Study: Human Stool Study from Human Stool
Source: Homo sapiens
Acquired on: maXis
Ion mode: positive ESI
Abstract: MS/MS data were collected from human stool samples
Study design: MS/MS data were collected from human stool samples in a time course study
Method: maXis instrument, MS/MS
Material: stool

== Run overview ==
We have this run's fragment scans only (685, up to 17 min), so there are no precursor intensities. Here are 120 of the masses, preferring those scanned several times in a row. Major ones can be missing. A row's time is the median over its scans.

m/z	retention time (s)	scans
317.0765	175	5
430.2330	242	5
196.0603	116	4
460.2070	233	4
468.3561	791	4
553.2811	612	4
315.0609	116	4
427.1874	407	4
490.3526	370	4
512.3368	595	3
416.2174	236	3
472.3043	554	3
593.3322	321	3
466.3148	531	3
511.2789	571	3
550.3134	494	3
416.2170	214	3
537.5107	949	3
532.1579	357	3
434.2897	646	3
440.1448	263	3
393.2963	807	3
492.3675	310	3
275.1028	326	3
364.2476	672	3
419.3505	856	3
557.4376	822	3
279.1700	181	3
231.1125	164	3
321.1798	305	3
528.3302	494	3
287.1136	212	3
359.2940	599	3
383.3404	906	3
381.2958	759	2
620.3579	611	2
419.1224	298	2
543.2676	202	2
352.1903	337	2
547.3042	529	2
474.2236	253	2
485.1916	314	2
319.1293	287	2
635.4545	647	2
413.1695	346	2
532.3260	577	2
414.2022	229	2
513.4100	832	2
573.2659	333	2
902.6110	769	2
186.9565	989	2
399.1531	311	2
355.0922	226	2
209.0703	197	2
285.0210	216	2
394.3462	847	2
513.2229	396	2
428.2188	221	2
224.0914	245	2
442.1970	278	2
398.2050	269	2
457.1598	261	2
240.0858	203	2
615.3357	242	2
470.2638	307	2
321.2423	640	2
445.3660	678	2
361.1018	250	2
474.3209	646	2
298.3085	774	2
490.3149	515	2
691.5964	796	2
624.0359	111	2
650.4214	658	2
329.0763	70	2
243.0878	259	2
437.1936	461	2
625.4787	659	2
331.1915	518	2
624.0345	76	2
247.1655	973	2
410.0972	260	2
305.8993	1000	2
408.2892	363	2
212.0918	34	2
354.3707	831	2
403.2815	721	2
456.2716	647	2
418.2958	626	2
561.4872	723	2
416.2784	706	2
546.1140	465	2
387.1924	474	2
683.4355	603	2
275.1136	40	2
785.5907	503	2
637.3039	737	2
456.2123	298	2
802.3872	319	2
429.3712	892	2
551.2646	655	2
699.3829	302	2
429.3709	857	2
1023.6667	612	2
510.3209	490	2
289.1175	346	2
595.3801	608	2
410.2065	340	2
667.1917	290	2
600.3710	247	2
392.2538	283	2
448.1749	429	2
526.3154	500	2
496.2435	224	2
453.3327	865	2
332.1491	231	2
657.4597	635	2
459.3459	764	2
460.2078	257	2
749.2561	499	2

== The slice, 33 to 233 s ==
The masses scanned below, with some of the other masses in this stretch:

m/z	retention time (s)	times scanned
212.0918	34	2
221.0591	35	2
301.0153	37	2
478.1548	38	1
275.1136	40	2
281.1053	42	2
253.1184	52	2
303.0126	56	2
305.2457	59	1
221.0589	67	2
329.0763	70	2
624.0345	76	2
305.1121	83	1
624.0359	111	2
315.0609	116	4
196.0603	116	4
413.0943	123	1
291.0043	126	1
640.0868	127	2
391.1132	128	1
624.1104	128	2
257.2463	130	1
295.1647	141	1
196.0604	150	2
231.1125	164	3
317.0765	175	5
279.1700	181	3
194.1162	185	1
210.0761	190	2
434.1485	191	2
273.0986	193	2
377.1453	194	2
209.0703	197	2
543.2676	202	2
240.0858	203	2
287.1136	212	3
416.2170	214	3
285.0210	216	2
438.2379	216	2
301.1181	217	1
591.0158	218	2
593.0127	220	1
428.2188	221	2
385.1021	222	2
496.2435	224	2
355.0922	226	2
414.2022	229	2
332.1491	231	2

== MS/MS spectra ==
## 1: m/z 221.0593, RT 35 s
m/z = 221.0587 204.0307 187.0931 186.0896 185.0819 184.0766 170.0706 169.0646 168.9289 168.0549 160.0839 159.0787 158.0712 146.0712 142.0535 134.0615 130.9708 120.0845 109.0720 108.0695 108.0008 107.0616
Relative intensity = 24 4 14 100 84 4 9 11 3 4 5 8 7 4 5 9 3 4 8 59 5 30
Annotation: Ion C10H10ClN4+, likely [M+H]+ of C10H9ClN4; structure open.
Chance of each structure for C10H9ClN4 [M+H]+: 4-N-(6-chloropyridazin-3-yl)benzene-1,4-diamine, Nc1ccc(Nc2ccc(Cl)nn2)cc1 (0.28) | 4-N-(5-chloropyrimidin-2-yl)benzene-1,4-diamine, Nc1ccc(Nc2ncc(Cl)cn2)cc1 (0.04) | Nc1ccc(Nc2nccc(Cl)n2)cc1 (in silico) (0.03) | something else (0.65)

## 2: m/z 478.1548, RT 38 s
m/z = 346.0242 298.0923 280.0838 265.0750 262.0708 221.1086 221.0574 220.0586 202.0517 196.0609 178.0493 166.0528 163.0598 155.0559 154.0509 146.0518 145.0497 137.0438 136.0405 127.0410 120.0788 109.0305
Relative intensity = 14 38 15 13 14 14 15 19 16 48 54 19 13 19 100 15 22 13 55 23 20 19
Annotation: Tentative composition C19H28NO13+.

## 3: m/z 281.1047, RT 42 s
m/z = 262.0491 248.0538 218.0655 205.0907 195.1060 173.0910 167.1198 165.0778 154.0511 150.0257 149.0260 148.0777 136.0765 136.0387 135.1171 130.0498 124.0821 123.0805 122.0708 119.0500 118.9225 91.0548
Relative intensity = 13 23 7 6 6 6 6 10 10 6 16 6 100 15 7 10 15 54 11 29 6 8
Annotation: Precursor loses C6H10O5 to 119.0500. Fragments with one fitting formula: 167.1198 C9H15N2O+.

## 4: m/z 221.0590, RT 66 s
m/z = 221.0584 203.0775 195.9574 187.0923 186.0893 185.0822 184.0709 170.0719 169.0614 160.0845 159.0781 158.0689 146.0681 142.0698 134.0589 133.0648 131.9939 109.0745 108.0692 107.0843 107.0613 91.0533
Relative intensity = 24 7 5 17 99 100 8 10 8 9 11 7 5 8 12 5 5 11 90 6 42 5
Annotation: Ion C10H10ClN4+, likely [M+H]+ of C10H9ClN4; structure open.
Chance of each structure for C10H9ClN4 [M+H]+: 4-N-(6-chloropyridazin-3-yl)benzene-1,4-diamine, Nc1ccc(Nc2ccc(Cl)nn2)cc1 (0.28) | 4-N-(5-chloropyrimidin-2-yl)benzene-1,4-diamine, Nc1ccc(Nc2ncc(Cl)cn2)cc1 (0.04) | Nc1ccc(Nc2nccc(Cl)n2)cc1 (in silico) (0.03) | something else (0.65)

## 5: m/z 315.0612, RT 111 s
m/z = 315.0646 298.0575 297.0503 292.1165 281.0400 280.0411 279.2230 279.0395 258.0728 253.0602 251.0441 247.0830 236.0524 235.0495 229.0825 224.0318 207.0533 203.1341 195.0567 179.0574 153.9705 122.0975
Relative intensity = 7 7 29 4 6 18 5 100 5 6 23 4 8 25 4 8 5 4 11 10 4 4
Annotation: Ion C15H11N2O6+, likely [M+H]+ of C15H10N2O6; structure open.

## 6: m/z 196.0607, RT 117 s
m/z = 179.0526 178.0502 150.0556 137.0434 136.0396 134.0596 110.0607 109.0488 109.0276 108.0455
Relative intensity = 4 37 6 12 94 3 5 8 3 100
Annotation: Level 3: C9H9NO4 | [M+H]+ | N-Acetyl Mesalazine or isomer | c1cc(O)c(C(=O)O)cc1NC(C)=O

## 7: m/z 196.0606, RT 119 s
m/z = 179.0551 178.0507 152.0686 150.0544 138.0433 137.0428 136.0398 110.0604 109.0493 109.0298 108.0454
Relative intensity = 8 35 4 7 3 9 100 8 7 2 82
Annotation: C9H9NO4, [M+H]+: N-Acetyl Mesalazine or an isomer (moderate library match). CC(=O)Nc1ccc(O)c(C(=O)O)c1

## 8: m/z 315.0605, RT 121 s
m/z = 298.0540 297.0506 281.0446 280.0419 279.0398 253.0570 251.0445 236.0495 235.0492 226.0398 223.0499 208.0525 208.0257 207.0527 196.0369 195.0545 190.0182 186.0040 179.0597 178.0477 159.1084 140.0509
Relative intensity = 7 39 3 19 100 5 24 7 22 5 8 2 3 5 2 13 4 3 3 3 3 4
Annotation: Ion C15H11N2O6+, likely [M+H]+ of C15H10N2O6; structure open.

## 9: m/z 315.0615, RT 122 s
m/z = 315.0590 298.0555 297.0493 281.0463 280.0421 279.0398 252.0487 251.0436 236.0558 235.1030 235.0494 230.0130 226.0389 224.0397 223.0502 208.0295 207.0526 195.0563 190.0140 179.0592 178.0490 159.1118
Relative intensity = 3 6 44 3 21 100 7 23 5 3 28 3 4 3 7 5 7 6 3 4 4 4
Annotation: Ion C15H11N2O6+, likely [M+H]+ of C15H10N2O6; structure open.

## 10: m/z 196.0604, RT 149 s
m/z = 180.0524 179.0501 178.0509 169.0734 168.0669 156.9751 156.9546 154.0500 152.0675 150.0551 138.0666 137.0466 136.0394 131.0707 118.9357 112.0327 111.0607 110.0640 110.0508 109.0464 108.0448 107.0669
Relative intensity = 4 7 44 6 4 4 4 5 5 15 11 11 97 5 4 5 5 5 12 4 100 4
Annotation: C9H9NO4, [M+H]+: N-Acetyl Mesalazine or an isomer (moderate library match). c1c(NC(C)=O)ccc(O)c1C(=O)O. (Benzenoids / Benzene and substituted derivatives)

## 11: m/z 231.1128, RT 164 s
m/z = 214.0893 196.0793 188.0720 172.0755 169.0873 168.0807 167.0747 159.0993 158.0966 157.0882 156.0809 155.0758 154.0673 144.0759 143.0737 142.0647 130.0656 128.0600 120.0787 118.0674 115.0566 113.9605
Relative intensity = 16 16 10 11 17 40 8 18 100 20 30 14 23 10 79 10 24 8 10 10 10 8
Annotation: Formula C13H14N2O2, ion [M+H]+. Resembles Tetrahydroharman-3-carboxylic acid (c12[nH]c3ccccc3c1CC(C(=O)O)NC2C) but not peak for peak; possibly an isomer.

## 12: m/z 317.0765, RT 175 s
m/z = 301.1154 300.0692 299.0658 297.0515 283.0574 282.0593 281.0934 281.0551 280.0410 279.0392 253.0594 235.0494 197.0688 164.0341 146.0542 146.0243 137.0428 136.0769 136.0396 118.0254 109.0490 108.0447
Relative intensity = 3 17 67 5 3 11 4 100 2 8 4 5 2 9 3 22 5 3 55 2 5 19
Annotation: Ion C15H13N2O6+, likely [M+H]+ of C15H12N2O6; structure open. Likely class: Benzene and substituted derivatives.

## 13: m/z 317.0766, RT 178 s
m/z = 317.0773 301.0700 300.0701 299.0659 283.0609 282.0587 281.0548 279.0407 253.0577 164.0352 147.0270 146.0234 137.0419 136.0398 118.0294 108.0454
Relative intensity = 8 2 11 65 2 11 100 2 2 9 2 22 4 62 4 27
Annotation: Ion C15H13N2O6+, likely [M+H]+ of C15H12N2O6; structure open. Likely class: Benzene and substituted derivatives.

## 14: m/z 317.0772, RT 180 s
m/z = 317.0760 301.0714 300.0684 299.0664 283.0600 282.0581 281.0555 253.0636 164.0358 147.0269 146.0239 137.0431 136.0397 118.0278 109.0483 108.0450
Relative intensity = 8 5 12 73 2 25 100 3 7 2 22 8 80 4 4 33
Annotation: Ion C15H13N2O6+, likely [M+H]+ of C15H12N2O6; structure open. Likely class: Benzene and substituted derivatives.

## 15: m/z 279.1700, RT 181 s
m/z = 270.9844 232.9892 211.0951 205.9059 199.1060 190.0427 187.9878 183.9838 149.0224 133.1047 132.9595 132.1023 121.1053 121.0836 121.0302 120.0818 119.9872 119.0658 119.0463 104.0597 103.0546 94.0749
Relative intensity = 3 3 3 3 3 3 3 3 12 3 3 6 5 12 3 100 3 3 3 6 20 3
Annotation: Ion C15H23N2O3+, likely [M+H]+ of C15H22N2O3; structure open. Likely class: Carboxylic acids and derivatives.
Chance of each structure for C15H22N2O3 [M+H]+: H-Phe-Leu-OH, CC(C)CC(NC(=O)C(N)Cc1ccccc1)C(=O)O (0.09) | Phenylalanylisoleucine, CCC(C)C(NC(=O)C(N)Cc1ccccc1)C(=O)O (0.03) | something else (0.88)

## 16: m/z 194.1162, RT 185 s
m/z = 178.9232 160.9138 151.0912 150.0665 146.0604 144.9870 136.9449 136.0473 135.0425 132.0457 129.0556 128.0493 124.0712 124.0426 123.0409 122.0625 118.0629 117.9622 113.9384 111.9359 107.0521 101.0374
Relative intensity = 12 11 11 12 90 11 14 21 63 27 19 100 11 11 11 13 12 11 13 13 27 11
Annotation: Tentative composition C11H16NO2+.

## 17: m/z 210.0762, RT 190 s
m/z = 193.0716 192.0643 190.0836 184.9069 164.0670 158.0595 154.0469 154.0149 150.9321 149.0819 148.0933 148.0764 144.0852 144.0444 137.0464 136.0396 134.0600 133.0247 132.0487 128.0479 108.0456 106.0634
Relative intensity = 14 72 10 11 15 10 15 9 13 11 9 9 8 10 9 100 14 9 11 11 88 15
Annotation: Ion C10H12NO4+, likely [M+H]+ of C10H11NO4; structure open.

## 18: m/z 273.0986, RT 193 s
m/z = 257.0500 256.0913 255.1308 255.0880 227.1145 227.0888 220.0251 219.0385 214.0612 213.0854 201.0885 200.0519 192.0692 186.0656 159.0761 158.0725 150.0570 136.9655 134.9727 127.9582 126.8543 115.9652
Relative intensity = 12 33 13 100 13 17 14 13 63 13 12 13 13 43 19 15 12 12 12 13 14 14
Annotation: Ion formula C13H13N4O3+; adduct and structure open. This scan alone may not settle the call.

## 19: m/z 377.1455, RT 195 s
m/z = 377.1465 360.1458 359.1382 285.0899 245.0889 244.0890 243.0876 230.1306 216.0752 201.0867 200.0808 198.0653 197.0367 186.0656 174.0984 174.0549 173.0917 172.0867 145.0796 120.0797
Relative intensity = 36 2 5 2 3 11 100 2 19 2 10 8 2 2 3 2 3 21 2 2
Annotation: Formula C17H20N4O6, ion [M+H]+. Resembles Riboflavin (Cc1cc2nc3c(=O)[nH]c(=O)nc-3n(CC(O)C(O)C(O)CO)c2cc1C) but not peak for peak; possibly an isomer. Compound class: Pteridines and derivatives.

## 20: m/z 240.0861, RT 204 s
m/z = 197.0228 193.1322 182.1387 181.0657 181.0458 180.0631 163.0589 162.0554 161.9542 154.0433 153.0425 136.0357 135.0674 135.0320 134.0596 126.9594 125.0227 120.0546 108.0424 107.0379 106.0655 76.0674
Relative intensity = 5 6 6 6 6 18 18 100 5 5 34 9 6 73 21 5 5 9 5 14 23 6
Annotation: Ion C11H14NO5+, likely [M+H]+ of C11H13NO5; structure open. Likely class: Carboxylic acids and derivatives.

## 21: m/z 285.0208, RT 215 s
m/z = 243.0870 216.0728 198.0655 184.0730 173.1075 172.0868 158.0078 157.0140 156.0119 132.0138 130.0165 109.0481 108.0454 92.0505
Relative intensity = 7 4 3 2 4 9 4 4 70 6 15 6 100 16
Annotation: [M+H]+ of C10H9ClN4O2S, probably Sulfachloropyridazine, Nc1ccc(S(=O)(=O)Nc2ccc(Cl)nn2)cc1. Likely class: Benzene and substituted derivatives.
Chance of each structure for C10H9ClN4O2S [M+H]+: Sulfachloropyridazine, Nc1ccc(S(=O)(=O)Nc2ccc(Cl)nn2)cc1 (0.88) | Sulfaclozine, Nc1ccc(S(=O)(=O)Nc2cncc(Cl)n2)cc1 (0.04) | something else (0.08)

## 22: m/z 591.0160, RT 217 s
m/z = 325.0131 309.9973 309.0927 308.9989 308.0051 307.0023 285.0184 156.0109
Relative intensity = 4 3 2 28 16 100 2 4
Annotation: Appears at about the same time as scan 21, and the two masses fit one molecule, C10H9ClN4O2S, as [M+H]+ there and [2M+Na]+ here. That would make the ion C20H18Cl2N8NaO4S2+.

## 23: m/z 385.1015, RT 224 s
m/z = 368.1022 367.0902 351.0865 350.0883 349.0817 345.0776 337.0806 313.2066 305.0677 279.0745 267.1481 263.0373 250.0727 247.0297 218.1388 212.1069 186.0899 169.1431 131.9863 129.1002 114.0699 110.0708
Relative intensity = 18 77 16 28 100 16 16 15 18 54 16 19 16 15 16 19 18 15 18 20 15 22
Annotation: Formula candidates: C12H22N2O10P+, score 0.22. Precursor loses H2O to 367.0902, 2 H2O to 349.0817.

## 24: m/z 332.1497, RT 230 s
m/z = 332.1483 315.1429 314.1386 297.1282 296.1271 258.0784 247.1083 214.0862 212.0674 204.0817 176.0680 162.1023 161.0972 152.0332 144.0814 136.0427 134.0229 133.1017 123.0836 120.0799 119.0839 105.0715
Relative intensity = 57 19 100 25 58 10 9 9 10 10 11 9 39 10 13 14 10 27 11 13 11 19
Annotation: Tentative composition C18H22NO5+.

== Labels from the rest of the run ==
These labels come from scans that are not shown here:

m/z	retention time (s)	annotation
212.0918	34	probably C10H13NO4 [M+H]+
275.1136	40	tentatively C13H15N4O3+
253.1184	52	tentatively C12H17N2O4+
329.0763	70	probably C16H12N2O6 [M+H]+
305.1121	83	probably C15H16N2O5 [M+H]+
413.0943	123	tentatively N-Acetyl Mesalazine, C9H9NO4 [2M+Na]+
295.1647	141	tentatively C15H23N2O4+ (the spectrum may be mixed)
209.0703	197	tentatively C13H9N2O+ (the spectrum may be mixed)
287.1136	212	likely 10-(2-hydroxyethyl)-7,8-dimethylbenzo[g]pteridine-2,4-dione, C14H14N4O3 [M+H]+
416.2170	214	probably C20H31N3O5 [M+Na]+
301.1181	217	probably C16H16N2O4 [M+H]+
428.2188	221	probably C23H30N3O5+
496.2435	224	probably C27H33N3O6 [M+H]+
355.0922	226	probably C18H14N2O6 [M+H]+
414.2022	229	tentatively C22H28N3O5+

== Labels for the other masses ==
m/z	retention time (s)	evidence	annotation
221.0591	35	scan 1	probably C10H9ClN4 [M+H]+
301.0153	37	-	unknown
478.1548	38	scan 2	tentatively C19H28NO13+
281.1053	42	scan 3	unknown
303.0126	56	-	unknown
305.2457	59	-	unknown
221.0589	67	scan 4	probably C10H9ClN4 [M+H]+
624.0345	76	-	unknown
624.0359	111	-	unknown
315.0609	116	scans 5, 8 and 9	probably C15H10N2O6 [M+H]+
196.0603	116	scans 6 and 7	tentatively N-Acetyl Mesalazine or an isomer, C9H9NO4 [M+H]+
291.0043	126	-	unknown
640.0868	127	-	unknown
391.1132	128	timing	probably [2M+H]+ of the molecule that gives 413.0943 (tentatively N-Acetyl Mesalazine)
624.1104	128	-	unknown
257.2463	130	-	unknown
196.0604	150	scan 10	tentatively N-Acetyl Mesalazine or an isomer, C9H9NO4 [M+H]+
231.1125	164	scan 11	tentatively Tetrahydroharman-3-carboxylic acid or an isomer, C13H14N2O2 [M+H]+
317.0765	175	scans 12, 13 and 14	probably C15H12N2O6 [M+H]+
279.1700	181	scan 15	probably C15H22N2O3 [M+H]+
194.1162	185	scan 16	tentatively C11H16NO2+
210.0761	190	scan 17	probably C10H11NO4 [M+H]+
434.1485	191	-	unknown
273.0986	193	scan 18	probably C13H13N4O3+
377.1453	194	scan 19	tentatively Riboflavin or an isomer, C17H20N4O6 [M+H]+
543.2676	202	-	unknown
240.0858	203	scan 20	probably C11H13NO5 [M+H]+
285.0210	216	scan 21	likely Sulfachloropyridazine, C10H9ClN4O2S [M+H]+, often an added standard
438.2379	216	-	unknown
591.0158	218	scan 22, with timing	probably [2M+Na]+ of the molecule that gives 285.0210 (likely Sulfachloropyridazine), often an added standard
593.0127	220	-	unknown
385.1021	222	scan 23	unknown
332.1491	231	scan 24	tentatively C18H22NO5+

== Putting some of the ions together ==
- At 123 s, 2 masses probably come from one molecule, tentatively N-Acetyl Mesalazine (C9H9NO4): 413.0943 [2M+Na]+ and 391.1132 [2M+H]+.
- At 216 s, 2 masses probably come from one molecule, likely Sulfachloropyridazine (C10H9ClN4O2S), often an added standard: 285.0210 [M+H]+ and 591.0158 [2M+Na]+.